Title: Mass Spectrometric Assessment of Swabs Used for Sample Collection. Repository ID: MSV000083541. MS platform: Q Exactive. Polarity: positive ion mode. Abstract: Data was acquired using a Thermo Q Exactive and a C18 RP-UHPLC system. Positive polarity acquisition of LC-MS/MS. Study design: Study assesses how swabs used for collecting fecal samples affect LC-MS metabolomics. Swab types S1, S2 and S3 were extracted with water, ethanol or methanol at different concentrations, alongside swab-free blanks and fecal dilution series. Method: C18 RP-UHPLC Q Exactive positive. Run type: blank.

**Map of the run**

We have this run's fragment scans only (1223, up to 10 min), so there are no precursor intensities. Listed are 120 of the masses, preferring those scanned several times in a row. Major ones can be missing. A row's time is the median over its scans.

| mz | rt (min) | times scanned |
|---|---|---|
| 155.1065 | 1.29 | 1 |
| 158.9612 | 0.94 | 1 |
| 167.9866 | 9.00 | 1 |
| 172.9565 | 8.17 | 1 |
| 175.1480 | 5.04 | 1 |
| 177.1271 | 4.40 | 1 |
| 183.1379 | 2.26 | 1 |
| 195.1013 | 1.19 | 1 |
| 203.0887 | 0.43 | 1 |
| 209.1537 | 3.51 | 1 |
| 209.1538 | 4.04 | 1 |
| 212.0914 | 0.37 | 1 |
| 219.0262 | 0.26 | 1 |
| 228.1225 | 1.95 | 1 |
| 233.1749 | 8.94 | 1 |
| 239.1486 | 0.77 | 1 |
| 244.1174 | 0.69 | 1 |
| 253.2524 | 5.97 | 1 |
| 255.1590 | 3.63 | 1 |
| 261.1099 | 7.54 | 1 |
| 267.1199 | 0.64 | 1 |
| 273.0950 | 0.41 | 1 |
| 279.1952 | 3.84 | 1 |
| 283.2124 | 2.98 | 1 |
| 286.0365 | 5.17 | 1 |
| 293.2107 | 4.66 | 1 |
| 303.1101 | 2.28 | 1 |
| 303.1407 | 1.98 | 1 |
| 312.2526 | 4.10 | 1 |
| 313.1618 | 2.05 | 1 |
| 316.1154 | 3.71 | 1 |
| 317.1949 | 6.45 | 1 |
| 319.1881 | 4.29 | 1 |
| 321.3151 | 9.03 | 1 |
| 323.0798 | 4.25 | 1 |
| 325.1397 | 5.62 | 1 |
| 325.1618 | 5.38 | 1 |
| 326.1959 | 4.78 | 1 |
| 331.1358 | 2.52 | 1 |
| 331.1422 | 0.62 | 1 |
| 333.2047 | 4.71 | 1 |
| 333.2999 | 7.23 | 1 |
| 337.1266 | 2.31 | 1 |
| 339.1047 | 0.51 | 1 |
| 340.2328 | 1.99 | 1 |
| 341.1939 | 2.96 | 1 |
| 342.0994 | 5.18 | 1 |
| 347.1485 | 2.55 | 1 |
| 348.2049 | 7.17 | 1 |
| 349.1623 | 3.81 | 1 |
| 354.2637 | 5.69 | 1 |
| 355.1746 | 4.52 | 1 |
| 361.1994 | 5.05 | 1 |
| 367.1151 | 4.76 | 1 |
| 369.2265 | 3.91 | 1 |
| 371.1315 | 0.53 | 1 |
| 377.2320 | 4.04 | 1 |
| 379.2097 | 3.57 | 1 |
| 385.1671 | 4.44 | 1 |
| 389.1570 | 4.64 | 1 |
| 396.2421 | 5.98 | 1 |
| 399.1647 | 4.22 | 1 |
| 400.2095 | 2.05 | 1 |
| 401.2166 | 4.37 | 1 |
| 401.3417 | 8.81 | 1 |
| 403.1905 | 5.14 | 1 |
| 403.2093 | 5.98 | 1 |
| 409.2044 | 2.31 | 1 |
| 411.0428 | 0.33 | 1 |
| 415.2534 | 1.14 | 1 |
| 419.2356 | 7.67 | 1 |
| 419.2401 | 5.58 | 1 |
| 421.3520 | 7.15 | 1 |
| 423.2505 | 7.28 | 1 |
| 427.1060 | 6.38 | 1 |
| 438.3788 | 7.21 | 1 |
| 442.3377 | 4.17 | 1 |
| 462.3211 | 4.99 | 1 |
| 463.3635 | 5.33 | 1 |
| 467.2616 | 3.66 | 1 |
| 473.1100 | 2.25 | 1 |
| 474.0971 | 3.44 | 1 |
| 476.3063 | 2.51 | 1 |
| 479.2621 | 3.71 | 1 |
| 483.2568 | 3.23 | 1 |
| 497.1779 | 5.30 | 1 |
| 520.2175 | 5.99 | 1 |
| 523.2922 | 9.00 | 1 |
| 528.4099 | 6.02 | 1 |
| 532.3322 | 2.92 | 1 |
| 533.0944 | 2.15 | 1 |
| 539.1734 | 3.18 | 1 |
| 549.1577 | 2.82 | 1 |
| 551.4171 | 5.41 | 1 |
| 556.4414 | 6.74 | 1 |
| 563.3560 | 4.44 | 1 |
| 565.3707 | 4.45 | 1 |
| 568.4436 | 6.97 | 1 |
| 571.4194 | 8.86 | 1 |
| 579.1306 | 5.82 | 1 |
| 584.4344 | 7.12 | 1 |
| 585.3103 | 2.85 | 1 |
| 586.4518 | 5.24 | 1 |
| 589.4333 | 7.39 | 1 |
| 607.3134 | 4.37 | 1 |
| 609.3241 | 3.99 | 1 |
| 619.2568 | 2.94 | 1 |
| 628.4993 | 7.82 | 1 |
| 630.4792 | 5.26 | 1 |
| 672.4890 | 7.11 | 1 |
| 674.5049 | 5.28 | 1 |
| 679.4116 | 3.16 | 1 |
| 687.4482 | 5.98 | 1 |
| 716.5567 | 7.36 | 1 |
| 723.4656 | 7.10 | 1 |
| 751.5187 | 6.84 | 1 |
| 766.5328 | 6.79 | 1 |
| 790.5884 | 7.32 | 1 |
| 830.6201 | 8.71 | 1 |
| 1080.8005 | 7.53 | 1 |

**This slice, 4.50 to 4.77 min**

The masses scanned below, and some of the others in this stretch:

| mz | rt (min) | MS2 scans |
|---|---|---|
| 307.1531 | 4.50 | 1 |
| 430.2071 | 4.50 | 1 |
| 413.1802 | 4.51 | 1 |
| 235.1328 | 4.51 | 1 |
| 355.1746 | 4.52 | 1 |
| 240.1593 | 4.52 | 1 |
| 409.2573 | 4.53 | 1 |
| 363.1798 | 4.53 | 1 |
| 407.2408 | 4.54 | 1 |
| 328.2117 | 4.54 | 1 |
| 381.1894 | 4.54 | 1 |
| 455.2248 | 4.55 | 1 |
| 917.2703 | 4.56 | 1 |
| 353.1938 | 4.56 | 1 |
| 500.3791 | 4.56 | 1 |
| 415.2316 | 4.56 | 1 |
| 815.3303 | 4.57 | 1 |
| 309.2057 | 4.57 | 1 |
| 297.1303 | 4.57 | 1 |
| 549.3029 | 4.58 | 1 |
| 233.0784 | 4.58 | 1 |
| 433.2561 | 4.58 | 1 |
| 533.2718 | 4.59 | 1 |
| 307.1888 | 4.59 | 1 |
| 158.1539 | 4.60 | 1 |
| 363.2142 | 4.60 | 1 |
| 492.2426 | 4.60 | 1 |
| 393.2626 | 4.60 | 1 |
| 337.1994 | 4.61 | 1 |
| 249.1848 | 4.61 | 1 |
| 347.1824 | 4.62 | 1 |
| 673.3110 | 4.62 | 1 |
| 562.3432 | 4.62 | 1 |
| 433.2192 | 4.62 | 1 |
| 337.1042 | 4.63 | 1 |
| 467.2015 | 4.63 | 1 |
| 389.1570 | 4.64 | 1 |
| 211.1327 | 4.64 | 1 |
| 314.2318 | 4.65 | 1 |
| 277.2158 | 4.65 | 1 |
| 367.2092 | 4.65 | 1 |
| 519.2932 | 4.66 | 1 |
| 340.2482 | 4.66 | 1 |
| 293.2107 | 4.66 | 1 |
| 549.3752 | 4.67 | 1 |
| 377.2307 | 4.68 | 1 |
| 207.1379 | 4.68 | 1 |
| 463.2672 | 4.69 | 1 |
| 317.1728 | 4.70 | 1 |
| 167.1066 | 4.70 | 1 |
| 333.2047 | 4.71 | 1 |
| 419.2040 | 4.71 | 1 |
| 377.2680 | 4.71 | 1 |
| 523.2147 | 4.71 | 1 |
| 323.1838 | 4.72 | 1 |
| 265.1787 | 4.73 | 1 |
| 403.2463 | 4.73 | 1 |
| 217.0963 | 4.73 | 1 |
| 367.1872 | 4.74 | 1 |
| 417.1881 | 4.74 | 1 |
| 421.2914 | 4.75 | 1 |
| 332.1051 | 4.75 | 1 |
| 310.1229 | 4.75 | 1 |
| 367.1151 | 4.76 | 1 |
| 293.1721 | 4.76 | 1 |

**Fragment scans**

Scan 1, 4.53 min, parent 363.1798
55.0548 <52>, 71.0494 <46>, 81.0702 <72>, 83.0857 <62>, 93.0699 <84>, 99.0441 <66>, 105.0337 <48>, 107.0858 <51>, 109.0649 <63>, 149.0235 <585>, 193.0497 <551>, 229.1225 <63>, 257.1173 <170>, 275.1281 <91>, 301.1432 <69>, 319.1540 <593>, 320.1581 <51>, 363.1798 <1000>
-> The ion is C20H27O6+. Estimated probability 0.99.
Peak formulas, by exact mass:
  363.1798: precursor
  319.1540: C18H23O5+ loss of C2H4O
  301.1432: C18H21O4+ loss of C2H6O2
  275.1281: C16H19O4+ loss of C4H8O2
  257.1173: C16H17O3+
  229.1225: C15H17O2+
  193.0497: C10H9O4+
  149.0235: C8H5O3+
  109.0649: C7H9O+
  107.0858: C8H11+
  105.0337: C7H5O+
  99.0441: C5H7O2+
  93.0699: C7H9+
  83.0857: C6H11+
  81.0702: C6H9+
  71.0494: C4H7O+
  55.0548: C4H7+

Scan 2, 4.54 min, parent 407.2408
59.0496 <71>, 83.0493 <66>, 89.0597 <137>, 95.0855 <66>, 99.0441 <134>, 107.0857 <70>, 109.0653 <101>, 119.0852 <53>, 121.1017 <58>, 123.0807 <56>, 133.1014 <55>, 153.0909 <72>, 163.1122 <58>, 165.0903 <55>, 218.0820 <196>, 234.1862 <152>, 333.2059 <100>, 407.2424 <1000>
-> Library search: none. Formula: undetermined. Low-mass fragments fit 163.1122 C11H15O+, 133.1014 C10H13+, 123.0807 C8H11O+, 121.1017 C9H13+, 119.0852 C9H11+, 109.0653 C7H9O+, 107.0857 C8H11+, 99.0441 C5H7O2+, 95.0855 C7H11+, 89.0597 C4H9O2+, 83.0493 C5H7O+, 59.0496 C3H7O+.

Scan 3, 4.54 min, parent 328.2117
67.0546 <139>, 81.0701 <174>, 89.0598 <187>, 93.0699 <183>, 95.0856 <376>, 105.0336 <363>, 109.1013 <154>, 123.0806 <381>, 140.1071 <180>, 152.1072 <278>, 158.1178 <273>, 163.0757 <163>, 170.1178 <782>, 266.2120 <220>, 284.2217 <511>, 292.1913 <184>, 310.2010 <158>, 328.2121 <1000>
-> The ion is C17H30NO5+. Estimated probability 0.99.
Peak formulas, by exact mass:
  328.2121: precursor
  310.2010: C17H28NO4+ loss of H2O
  292.1913: C17H26NO3+ loss of 2 H2O
  284.2217: C16H30NO3+ loss of CO2
  266.2120: C16H28NO2+ loss of CH2O3
  170.1178: C9H16NO2+
  163.0757: C10H11O2+
  158.1178: C8H16NO2+
  152.1072: C9H14NO+
  140.1071: C8H14NO+
  123.0806: C8H11O+
  109.1013: C8H13+
  105.0336: C7H5O+
  95.0856: C7H11+
  93.0699: C7H9+
  81.0701: C6H9+
  67.0546: C5H7+

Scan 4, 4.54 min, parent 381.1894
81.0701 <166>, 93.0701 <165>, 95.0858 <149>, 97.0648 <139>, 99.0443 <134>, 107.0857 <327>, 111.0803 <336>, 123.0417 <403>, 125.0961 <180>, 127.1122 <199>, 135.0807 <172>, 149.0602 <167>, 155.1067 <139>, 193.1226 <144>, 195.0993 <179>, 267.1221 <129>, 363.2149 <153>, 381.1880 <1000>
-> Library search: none. Formula: undetermined. Low-mass fragments fit 155.1067 C9H15O2+, 135.0807 C9H11O+, 127.1122 C8H15O+, 125.0961 C8H13O+, 111.0803 C7H11O+, 107.0857 C8H11+, 99.0443 C5H7O2+, 97.0648 C6H9O+, 95.0858 C7H11+, 93.0701 C7H9+, 81.0701 C6H9+.

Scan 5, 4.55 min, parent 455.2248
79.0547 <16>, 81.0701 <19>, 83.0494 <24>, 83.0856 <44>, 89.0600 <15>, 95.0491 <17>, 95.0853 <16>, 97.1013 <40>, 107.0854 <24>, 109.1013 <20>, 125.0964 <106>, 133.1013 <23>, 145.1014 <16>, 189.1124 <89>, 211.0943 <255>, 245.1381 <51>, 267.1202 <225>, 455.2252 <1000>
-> Tentative composition C21H36NaO9+.
Peak formulas, by exact mass:
  455.2252: precursor
  267.1202: C12H20NaO5+
  245.1381: C12H21O5+
  211.0943: C9H16NaO4+
  189.1124: C9H17O4+
  145.1014: C11H13+
  133.1013: C10H13+
  125.0964: C8H13O+
  109.1013: C8H13+
  107.0854: C8H11+
  97.1013: C7H13+
  95.0853: C7H11+
  95.0491: C6H7O+
  89.0600: C4H9O2+
  83.0856: C6H11+
  83.0494: C5H7O+
  81.0701: C6H9+
  79.0547: C6H7+

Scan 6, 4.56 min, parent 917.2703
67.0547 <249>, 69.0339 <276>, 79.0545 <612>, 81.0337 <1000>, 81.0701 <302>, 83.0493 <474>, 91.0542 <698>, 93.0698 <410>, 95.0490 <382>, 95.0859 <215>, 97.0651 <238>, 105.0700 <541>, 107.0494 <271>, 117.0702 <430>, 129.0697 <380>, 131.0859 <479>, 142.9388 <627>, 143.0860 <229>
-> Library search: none. Formula: undetermined. Low-mass fragments fit 143.0860 C11H11+, 131.0859 C10H11+, 129.0697 C10H9+, 117.0702 C9H9+, 107.0494 C7H7O+, 105.0700 C8H9+, 97.0651 C6H9O+, 95.0859 C7H11+, 95.0490 C6H7O+, 93.0698 C7H9+, 91.0542 C7H7+, 83.0493 C5H7O+, 81.0701 C6H9+, 81.0337 C5H5O+, 79.0545 C6H7+, 69.0339 C4H5O+, 67.0547 C5H7+.

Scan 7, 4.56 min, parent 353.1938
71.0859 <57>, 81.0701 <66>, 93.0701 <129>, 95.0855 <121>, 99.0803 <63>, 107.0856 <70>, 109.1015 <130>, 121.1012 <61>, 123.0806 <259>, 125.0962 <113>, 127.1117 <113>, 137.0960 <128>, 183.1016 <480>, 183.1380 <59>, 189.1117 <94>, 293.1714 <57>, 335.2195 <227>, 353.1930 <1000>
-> Tentative composition C19H29O6+. This ion alone may not settle the call. Estimated probability 0.74.
Peak formulas, by exact mass:
  353.1930: precursor
  189.1117: C9H17O4+
  183.1380: C11H19O2+
  183.1016: C10H15O3+
  137.0960: C9H13O+
  127.1117: C8H15O+
  125.0962: C8H13O+
  123.0806: C8H11O+
  121.1012: C9H13+
  109.1015: C8H13+
  107.0856: C8H11+
  99.0803: C6H11O+
  95.0855: C7H11+
  93.0701: C7H9+
  81.0701: C6H9+
  71.0859: C5H11+

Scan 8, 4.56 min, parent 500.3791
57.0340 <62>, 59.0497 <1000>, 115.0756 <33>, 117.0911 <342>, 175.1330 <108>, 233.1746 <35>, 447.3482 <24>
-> [M+NH4]+ of C24H50O9, probably PPG (8), CC(O)COC(C)COC(C)COC(C)COC(C)COC(C)COC(C)COC(C)CO. Estimated probability 0.72. Class: Organooxygen compounds.
Peak formulas, by exact mass:
  175.1330: C9H19O3+
  117.0911: C6H13O2+
  59.0497: C3H7O+
  57.0340: C3H5O+
Structure candidates for C24H50O9 [M+NH4]+, most likely first:
  0.72 PPG (8), CC(O)COC(C)COC(C)COC(C)COC(C)COC(C)COC(C)COC(C)CO
  0.06 CC(O)COC(C)COC(C)COC(C)COCC(C)OCC(C)OCC(C)OCC(C)O
  0.22 none of these

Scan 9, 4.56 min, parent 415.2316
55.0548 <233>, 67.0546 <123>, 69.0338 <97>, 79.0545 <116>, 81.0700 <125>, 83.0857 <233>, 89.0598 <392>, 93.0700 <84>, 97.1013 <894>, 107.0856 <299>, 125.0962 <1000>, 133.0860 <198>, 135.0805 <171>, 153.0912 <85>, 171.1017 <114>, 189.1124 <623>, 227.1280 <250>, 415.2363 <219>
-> The ion is C21H35O8+. Estimated probability 0.94.
Peak formulas, by exact mass:
  415.2363: precursor
  227.1280: C12H19O4+
  189.1124: C9H17O4+
  171.1017: C9H15O3+
  153.0912: C9H13O2+
  135.0805: C9H11O+
  133.0860: C6H13O3+
  125.0962: C8H13O+
  107.0856: C8H11+
  97.1013: C7H13+
  93.0700: C7H9+
  89.0598: C4H9O2+
  83.0857: C6H11+
  81.0700: C6H9+
  79.0545: C6H7+
  69.0338: C4H5O+
  67.0546: C5H7+
  55.0548: C4H7+

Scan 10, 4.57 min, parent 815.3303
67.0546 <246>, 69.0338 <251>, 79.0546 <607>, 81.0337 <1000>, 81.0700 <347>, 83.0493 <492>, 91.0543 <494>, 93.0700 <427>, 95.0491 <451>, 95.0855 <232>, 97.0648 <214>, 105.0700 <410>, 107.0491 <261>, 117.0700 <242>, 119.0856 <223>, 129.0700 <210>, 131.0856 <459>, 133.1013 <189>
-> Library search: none. Formula: undetermined. Low-mass fragments fit 133.1013 C10H13+, 131.0856 C10H11+, 129.0700 C10H9+, 119.0856 C9H11+, 117.0700 C9H9+, 107.0491 C7H7O+, 105.0700 C8H9+, 97.0648 C6H9O+, 95.0855 C7H11+, 95.0491 C6H7O+, 93.0700 C7H9+, 91.0543 C7H7+, 83.0493 C5H7O+, 81.0700 C6H9+, 81.0337 C5H5O+, 79.0546 C6H7+, 69.0338 C4H5O+, 67.0546 C5H7+.

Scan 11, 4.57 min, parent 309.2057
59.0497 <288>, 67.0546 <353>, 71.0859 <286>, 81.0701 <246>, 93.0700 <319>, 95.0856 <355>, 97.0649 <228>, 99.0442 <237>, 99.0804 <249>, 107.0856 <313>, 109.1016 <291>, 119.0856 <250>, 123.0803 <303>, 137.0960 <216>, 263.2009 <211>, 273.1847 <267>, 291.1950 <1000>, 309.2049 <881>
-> A weak lead: FA 18:4;O2, C18H28O4, [M+H]+. Estimated probability 0.57.
Peak formulas, by exact mass:
  309.2049: precursor
  291.1950: C18H27O3+ loss of H2O
  273.1847: C18H25O2+ loss of 2 H2O
  263.2009: C17H27O2+ loss of CH2O2
  137.0960: C9H13O+
  123.0803: C8H11O+
  119.0856: C9H11+
  109.1016: C8H13+
  107.0856: C8H11+
  99.0804: C6H11O+
  99.0442: C5H7O2+
  97.0649: C6H9O+
  95.0856: C7H11+
  93.0700: C7H9+
  81.0701: C6H9+
  71.0859: C5H11+
  67.0546: C5H7+
  59.0497: C3H7O+

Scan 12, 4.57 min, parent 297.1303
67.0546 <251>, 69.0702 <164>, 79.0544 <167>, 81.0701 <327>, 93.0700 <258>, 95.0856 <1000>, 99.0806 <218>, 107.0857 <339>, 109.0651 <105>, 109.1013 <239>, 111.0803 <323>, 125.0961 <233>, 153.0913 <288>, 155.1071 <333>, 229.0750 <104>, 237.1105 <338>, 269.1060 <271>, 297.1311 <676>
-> Tentative composition C13H22NaO6+. This ion alone may not settle the call. Estimated probability 0.89.
Peak formulas, by exact mass:
  297.1311: precursor
  237.1105: C11H18NaO4+ loss of C2H4O2
  155.1071: C9H15O2+
  153.0913: C9H13O2+
  125.0961: C8H13O+
  111.0803: C7H11O+
  109.1013: C8H13+
  109.0651: C7H9O+
  107.0857: C8H11+
  99.0806: C6H11O+
  95.0856: C7H11+
  93.0700: C7H9+
  81.0701: C6H9+
  79.0544: C6H7+
  69.0702: C5H9+
  67.0546: C5H7+

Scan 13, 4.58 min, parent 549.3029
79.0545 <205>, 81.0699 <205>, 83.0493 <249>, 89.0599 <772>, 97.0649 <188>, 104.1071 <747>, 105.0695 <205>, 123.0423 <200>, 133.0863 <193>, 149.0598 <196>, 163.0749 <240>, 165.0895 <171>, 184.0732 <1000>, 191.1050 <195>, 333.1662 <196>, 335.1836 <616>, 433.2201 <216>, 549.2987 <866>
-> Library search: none. Formula: undetermined. Low-mass fragments fit 133.0863 C6H13O3+, 105.0695 C8H9+, 104.1071 C5H14NO+, 97.0649 C6H9O+, 89.0599 C4H9O2+, 83.0493 C5H7O+, 81.0699 C6H9+, 79.0545 C6H7+.

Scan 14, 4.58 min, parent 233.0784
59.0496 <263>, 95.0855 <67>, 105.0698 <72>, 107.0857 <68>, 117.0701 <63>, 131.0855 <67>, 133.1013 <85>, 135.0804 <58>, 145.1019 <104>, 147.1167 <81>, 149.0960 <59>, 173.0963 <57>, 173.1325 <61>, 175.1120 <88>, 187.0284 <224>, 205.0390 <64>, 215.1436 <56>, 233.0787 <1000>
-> Likely formula C11H14O4 ([M+Na]+, ion C11H14NaO4+). Estimated probability 0.79.
Peak formulas, by exact mass:
  233.0787: precursor
  149.0960: C10H13O+ loss of CHNaO3
  135.0804: C9H11O+ loss of C2H3NaO3
  131.0855: C10H11+
  117.0701: C9H9+
  107.0857: C8H11+
  105.0698: C8H9+
  95.0855: C7H11+
  59.0496: C3H7O+

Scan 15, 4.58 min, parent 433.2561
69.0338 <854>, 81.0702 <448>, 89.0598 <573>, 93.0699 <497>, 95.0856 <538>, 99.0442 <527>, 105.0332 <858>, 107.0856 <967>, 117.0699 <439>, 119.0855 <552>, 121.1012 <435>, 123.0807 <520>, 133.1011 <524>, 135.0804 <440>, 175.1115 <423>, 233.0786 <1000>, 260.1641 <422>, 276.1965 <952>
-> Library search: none. Formula: undetermined. Low-mass fragments fit 135.0804 C9H11O+, 133.1011 C10H13+, 123.0807 C8H11O+, 121.1012 C9H13+, 119.0855 C9H11+, 117.0699 C9H9+, 107.0856 C8H11+, 99.0442 C5H7O2+, 95.0856 C7H11+, 93.0699 C7H9+, 89.0598 C4H9O2+, 81.0702 C6H9+, 69.0338 C4H5O+.

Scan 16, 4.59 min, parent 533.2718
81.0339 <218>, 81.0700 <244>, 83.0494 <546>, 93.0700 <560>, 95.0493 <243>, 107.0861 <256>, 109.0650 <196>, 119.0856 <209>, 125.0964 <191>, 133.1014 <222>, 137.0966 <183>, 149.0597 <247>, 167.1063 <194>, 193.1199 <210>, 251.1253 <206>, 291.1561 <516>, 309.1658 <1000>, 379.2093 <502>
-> Tentative composition C24H41N2O11+. This ion alone may not settle the call. Estimated probability 0.64.
Peak formulas, by exact mass:
  379.2093: C16H31N2O8+
  309.1658: C12H25N2O7+
  291.1561: C12H23N2O6+
  167.1063: C10H15O2+
  149.0597: C9H9O2+
  137.0966: C9H13O+
  133.1014: C10H13+
  125.0964: C8H13O+
  119.0856: C9H11+
  109.0650: C7H9O+
  107.0861: C8H11+
  95.0493: C6H7O+
  93.0700: C7H9+
  83.0494: C5H7O+
  81.0700: C6H9+
  81.0339: C5H5O+

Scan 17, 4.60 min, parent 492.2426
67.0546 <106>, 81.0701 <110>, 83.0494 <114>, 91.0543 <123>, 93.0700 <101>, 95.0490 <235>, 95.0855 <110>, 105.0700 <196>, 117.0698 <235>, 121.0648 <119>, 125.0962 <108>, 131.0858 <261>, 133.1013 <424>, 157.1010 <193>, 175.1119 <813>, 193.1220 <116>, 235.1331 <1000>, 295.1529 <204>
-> Likely formula C22H34O11 ([M+NH4]+, ion C22H38NO11+). Estimated probability 0.98.
Peak formulas, by exact mass:
  235.1331: C14H19O3+
  193.1220: C12H17O2+
  175.1119: C12H15O+
  157.1010: C12H13+
  133.1013: C10H13+
  131.0858: C10H11+
  125.0962: C8H13O+
  121.0648: C8H9O+
  117.0698: C9H9+
  105.0700: C8H9+
  95.0855: C7H11+
  95.0490: C6H7O+
  93.0700: C7H9+
  91.0543: C7H7+
  83.0494: C5H7O+
  81.0701: C6H9+
  67.0546: C5H7+

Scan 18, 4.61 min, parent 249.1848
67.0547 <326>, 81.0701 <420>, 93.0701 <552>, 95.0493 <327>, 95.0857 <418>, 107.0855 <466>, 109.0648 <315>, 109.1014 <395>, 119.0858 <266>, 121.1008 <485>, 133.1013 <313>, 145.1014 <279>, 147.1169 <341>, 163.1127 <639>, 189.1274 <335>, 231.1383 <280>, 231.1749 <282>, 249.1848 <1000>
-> The ion is C16H25O2+. Estimated probability 0.99.
Peak formulas, by exact mass:
  249.1848: precursor
  231.1749: C16H23O+ loss of H2O
  189.1274: C13H17O+ loss of C3H8O
  163.1127: C11H15O+ loss of C5H10O
  147.1169: C11H15+
  145.1014: C11H13+
  133.1013: C10H13+
  121.1008: C9H13+
  119.0858: C9H11+
  109.1014: C8H13+
  109.0648: C7H9O+
  107.0855: C8H11+
  95.0857: C7H11+
  95.0493: C6H7O+
  93.0701: C7H9+
  81.0701: C6H9+
  67.0547: C5H7+

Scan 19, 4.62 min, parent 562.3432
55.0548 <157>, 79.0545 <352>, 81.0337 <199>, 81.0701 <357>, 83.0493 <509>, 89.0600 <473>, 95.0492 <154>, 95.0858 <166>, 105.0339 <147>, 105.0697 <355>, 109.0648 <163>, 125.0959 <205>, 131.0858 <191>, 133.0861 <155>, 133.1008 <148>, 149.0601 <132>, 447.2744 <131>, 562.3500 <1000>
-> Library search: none. Formula: undetermined. Low-mass fragments fit 133.1008 C10H13+, 133.0861 C6H13O3+, 131.0858 C10H11+, 125.0959 C8H13O+, 109.0648 C7H9O+, 105.0697 C8H9+, 95.0858 C7H11+, 95.0492 C6H7O+, 89.0600 C4H9O2+, 83.0493 C5H7O+, 81.0701 C6H9+, 81.0337 C5H5O+, 79.0545 C6H7+, 55.0548 C4H7+.

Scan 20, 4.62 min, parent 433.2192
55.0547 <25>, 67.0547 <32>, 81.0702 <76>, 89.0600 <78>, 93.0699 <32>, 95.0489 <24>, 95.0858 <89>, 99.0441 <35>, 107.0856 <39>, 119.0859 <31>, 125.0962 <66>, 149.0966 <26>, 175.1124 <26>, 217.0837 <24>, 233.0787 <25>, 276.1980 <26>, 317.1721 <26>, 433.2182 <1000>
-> The ion is C22H34NaO7+. Estimated probability 0.90.
Peak formulas, by exact mass:
  433.2182: precursor
  317.1721: C17H26NaO4+
  233.0787: C11H14NaO4+
  217.0837: C11H14NaO3+
  175.1124: C12H15O+
  149.0966: C10H13O+
  125.0962: C8H13O+
  119.0859: C9H11+
  107.0856: C8H11+
  99.0441: C5H7O2+
  95.0858: C7H11+
  95.0489: C6H7O+
  93.0699: C7H9+
  89.0600: C4H9O2+
  81.0702: C6H9+
  67.0547: C5H7+
  55.0547: C4H7+

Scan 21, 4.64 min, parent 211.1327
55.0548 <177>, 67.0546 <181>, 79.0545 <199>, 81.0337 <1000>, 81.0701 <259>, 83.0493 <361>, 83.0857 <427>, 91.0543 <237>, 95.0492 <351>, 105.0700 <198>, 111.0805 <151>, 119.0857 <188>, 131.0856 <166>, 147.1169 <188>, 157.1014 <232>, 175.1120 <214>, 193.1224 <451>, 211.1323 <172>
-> The ion is C12H19O3+. Estimated probability 1.00.
Peak formulas, by exact mass:
  211.1323: precursor
  193.1224: C12H17O2+ loss of H2O
  175.1120: C12H15O+ loss of 2 H2O
  157.1014: C12H13+ loss of 3 H2O
  147.1169: C11H15+ loss of CH2O2 + H2O
  131.0856: C10H11+
  119.0857: C9H11+ loss of C3H8O3
  111.0805: C7H11O+
  105.0700: C8H9+
  95.0492: C6H7O+
  91.0543: C7H7+
  83.0857: C6H11+
  83.0493: C5H7O+
  81.0701: C6H9+
  81.0337: C5H5O+
  79.0545: C6H7+
  67.0546: C5H7+
  55.0548: C4H7+

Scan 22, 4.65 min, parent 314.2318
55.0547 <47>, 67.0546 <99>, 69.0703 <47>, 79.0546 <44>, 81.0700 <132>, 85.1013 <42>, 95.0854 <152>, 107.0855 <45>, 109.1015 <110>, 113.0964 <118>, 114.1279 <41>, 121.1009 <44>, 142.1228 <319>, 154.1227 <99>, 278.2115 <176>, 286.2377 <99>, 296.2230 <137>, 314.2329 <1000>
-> The ion is C17H32NO4+. Estimated probability 0.97.
Peak formulas, by exact mass:
  314.2329: precursor
  296.2230: C17H30NO3+ loss of H2O
  286.2377: C16H32NO3+ loss of CO
  278.2115: C17H28NO2+ loss of 2 H2O
  154.1227: C9H16NO+
  142.1228: C8H16NO+
  121.1009: C9H13+
  114.1279: C7H16N+
  113.0964: C7H13O+
  109.1015: C8H13+
  107.0855: C8H11+
  95.0854: C7H11+
  85.1013: C6H13+
  81.0700: C6H9+
  79.0546: C6H7+
  69.0703: C5H9+
  67.0546: C5H7+
  55.0547: C4H7+

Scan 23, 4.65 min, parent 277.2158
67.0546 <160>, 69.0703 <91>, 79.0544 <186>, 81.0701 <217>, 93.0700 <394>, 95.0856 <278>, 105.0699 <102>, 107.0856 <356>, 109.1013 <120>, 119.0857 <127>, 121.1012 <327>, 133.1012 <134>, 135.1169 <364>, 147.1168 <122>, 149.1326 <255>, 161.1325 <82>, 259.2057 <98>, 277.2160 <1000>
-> The ion is C18H29O2+. Estimated probability 1.00.
Peak formulas, by exact mass:
  277.2160: precursor
  259.2057: C18H27O+ loss of H2O
  161.1325: C12H17+
  149.1326: C11H17+
  147.1168: C11H15+
  135.1169: C10H15+
  133.1012: C10H13+
  121.1012: C9H13+
  119.0857: C9H11+
  109.1013: C8H13+
  107.0856: C8H11+
  105.0699: C8H9+
  95.0856: C7H11+
  93.0700: C7H9+
  81.0701: C6H9+
  79.0544: C6H7+
  69.0703: C5H9+
  67.0546: C5H7+

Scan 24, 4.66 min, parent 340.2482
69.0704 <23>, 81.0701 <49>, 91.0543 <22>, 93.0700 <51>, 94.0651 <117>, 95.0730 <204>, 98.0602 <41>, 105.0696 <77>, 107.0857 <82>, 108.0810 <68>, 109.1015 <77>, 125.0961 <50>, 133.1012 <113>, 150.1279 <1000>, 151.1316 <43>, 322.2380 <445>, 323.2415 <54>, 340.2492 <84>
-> Likely formula C19H33NO4 ([M+H]+, ion C19H34NO4+). Estimated probability 0.89.
Peak formulas, by exact mass:
  340.2492: precursor
  322.2380: C19H32NO3+ loss of H2O
  150.1279: C10H16N+
  133.1012: C10H13+
  125.0961: C8H13O+
  109.1015: C8H13+
  108.0810: C7H10N+
  107.0857: C8H11+
  105.0696: C8H9+
  98.0602: C5H8NO+
  94.0651: C6H8N+
  93.0700: C7H9+
  81.0701: C6H9+

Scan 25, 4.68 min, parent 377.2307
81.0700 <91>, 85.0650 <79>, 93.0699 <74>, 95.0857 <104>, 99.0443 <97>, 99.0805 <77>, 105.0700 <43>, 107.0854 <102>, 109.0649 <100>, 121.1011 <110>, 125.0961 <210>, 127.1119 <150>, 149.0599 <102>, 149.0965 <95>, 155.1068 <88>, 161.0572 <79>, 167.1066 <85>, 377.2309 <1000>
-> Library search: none. Formula: undetermined. Low-mass fragments fit 155.1068 C9H15O2+, 149.0965 C10H13O+, 127.1119 C8H15O+, 125.0961 C8H13O+, 121.1011 C9H13+, 109.0649 C7H9O+, 107.0854 C8H11+, 105.0700 C8H9+, 99.0805 C6H11O+, 99.0443 C5H7O2+, 95.0857 C7H11+, 93.0699 C7H9+, 85.0650 C5H9O+, 81.0700 C6H9+.

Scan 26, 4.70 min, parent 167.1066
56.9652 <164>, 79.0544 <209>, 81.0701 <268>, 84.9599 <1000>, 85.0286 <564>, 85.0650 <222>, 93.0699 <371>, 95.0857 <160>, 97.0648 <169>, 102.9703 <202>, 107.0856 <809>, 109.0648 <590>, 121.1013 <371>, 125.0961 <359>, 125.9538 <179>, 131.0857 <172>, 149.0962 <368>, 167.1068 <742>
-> The ion is C10H15O2+. Estimated probability 1.00.
Peak formulas, by exact mass:
  167.1068: precursor
  149.0962: C10H13O+ loss of H2O
  131.0857: C10H11+ loss of 2 H2O
  125.0961: C8H13O+ loss of C2H2O
  121.1013: C9H13+ loss of CH2O2
  109.0648: C7H9O+ loss of C3H6O
  107.0856: C8H11+ loss of C2H4O2
  97.0648: C6H9O+ loss of C4H6O
  95.0857: C7H11+ loss of C3H4O2
  93.0699: C7H9+ loss of C3H6O2
  85.0650: C5H9O+ loss of C5H6O
  85.0286: C4H5O2+ loss of C6H10
  81.0701: C6H9+ loss of C4H6O2
  79.0544: C6H7+ loss of C4H8O2

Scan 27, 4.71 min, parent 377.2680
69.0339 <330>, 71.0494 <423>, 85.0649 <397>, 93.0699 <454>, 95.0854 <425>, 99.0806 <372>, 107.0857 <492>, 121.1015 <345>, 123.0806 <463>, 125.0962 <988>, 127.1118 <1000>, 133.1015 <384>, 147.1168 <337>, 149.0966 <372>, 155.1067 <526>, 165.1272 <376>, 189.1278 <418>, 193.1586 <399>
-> The ion is C23H37O4+. This ion alone may not settle the call. Estimated probability 0.96.
Peak formulas, by exact mass:
  193.1586: C13H21O+
  189.1278: C13H17O+
  165.1272: C11H17O+
  155.1067: C9H15O2+
  149.0966: C10H13O+
  147.1168: C11H15+
  133.1015: C10H13+
  127.1118: C8H15O+
  125.0962: C8H13O+
  123.0806: C8H11O+
  121.1015: C9H13+
  107.0857: C8H11+
  99.0806: C6H11O+
  95.0854: C7H11+
  93.0699: C7H9+
  85.0649: C5H9O+
  71.0494: C4H7O+
  69.0339: C4H5O+

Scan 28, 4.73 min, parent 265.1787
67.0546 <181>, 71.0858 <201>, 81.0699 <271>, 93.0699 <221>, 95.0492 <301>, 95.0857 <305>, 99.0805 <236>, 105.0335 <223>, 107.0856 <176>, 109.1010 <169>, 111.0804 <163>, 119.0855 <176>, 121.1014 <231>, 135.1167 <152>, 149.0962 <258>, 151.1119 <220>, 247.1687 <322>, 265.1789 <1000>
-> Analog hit: FA 18:3;O | [M+H]+ | delta -30.0470 | -C2H6. So [M+H]+ of C16H24O3. The formula is firmer than the structure.
Peak formulas, by exact mass:
  265.1789: precursor
  247.1687: C16H23O2+ loss of H2O
  151.1119: C10H15O+
  149.0962: C10H13O+
  135.1167: C10H15+
  121.1014: C9H13+
  119.0855: C9H11+
  109.1010: C8H13+
  107.0856: C8H11+
  99.0805: C6H11O+
  95.0857: C7H11+
  95.0492: C6H7O+
  93.0699: C7H9+
  81.0699: C6H9+
  71.0858: C5H11+
  67.0546: C5H7+

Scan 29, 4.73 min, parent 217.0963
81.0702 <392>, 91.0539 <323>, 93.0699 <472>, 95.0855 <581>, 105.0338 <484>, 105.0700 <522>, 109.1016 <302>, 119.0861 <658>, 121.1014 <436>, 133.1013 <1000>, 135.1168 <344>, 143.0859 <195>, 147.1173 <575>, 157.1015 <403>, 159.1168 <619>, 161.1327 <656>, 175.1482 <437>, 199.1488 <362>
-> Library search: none. Formula: undetermined. Low-mass fragments fit 143.0859 C11H11+, 133.1013 C10H13+, 121.1014 C9H13+, 119.0861 C9H11+, 109.1016 C8H13+, 105.0700 C8H9+, 95.0855 C7H11+, 93.0699 C7H9+, 91.0539 C7H7+, 81.0702 C6H9+.

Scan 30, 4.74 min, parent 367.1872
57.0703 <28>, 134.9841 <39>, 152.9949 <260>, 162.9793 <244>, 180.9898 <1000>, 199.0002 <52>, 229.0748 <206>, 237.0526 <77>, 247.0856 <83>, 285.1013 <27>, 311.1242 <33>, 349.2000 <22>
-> Likely formula C16H31O7P ([M+H]+, ion C16H32O7P+). Estimated probability 0.93.
Peak formulas, by exact mass:
  237.0526: C8H14O6P+
  199.0002: C4H8O7P+
  180.9898: C4H6O6P+
  162.9793: C4H4O5P+
  152.9949: C3H6O5P+
Structure candidates for C16H31O7P [M+H]+, most likely first:
  0.07 CCCCOC(=O)CC(C(=O)O)P(=O)(OCCCC)OCCCC (in silico)
  0.05 CCCCOC(=O)CC(C(=O)OCCCC)P(=O)(OCC)OCC (in silico)
  0.88 none of these

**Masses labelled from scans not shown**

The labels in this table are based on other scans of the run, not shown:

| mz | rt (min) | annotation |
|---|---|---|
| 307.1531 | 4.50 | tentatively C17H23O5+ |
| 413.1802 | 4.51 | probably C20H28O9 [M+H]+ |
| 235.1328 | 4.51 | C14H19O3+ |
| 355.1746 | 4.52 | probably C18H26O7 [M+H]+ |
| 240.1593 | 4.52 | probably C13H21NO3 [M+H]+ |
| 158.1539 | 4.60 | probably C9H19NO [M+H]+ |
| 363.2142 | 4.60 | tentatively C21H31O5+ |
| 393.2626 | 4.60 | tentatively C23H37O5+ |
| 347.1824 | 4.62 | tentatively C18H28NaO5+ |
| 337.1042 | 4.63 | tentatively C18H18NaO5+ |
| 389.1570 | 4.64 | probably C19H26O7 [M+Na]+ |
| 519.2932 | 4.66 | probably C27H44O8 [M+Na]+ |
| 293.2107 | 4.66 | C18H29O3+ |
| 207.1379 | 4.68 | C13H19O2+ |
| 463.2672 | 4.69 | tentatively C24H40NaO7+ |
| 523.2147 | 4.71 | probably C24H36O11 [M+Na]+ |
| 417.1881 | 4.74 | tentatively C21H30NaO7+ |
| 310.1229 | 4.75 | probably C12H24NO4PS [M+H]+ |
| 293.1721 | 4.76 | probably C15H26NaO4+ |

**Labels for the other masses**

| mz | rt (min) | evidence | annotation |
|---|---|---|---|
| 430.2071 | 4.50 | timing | probably [M+NH4]+ of the molecule that gives 413.1802 (C20H28O9) |
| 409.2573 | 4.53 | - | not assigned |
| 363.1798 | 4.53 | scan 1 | C20H27O6+ |
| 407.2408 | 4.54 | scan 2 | not assigned |
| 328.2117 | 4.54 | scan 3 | C17H30NO5+ |
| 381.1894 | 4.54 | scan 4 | not assigned |
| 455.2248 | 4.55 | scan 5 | tentatively C21H36NaO9+ |
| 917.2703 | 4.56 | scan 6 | not assigned |
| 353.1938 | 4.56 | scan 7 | tentatively C19H29O6+ |
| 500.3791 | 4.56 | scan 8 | likely PPG (8), C24H50O9 [M+NH4]+, usually a lab contaminant |
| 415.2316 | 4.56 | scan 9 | C21H35O8+ |
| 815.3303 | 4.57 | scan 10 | not assigned |
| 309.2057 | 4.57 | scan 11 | tentatively FA 18:4;O2, C18H28O4 [M+H]+ |
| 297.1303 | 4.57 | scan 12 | tentatively C13H22NaO6+ |
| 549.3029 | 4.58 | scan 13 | not assigned |
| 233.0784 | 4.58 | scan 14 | probably C11H14O4 [M+Na]+ |
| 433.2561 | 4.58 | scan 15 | not assigned |
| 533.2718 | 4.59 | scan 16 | tentatively C24H41N2O11+ |
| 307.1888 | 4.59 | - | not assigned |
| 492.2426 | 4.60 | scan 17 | probably C22H34O11 [M+NH4]+ |
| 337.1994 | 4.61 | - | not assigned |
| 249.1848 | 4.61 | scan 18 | C16H25O2+ |
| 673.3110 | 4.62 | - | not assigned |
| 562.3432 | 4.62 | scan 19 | not assigned |
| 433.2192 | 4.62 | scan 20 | C22H34NaO7+ |
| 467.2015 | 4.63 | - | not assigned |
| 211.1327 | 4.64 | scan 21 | C12H19O3+ |
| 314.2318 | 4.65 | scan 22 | C17H32NO4+ |
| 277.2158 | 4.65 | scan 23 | C18H29O2+ |
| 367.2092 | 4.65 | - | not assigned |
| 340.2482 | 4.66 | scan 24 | probably C19H33NO4 [M+H]+ |
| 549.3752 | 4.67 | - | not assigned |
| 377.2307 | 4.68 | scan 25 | not assigned |
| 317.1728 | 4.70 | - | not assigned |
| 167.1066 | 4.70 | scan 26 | C10H15O2+ |
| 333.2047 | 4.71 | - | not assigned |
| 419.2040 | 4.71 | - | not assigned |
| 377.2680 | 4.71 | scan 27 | probably C23H37O4+ |
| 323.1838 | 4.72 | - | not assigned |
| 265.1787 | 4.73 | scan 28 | probably C16H24O3 [M+H]+ |
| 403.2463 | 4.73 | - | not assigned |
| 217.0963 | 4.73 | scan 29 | not assigned |
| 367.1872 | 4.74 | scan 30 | probably C16H31O7P [M+H]+ |
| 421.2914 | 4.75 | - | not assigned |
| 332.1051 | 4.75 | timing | probably [M+Na]+ of the molecule that gives 310.1229 (C12H24NO4PS) |
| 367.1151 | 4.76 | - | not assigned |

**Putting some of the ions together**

- At 4.51 min, 2 masses probably come from one molecule, C20H28O9: 413.1802 [M+H]+ and 430.2071 [M+NH4]+.
- At 4.75 min, 2 masses probably come from one molecule, C12H24NO4PS: 310.1229 [M+H]+ and 332.1051 [M+Na]+.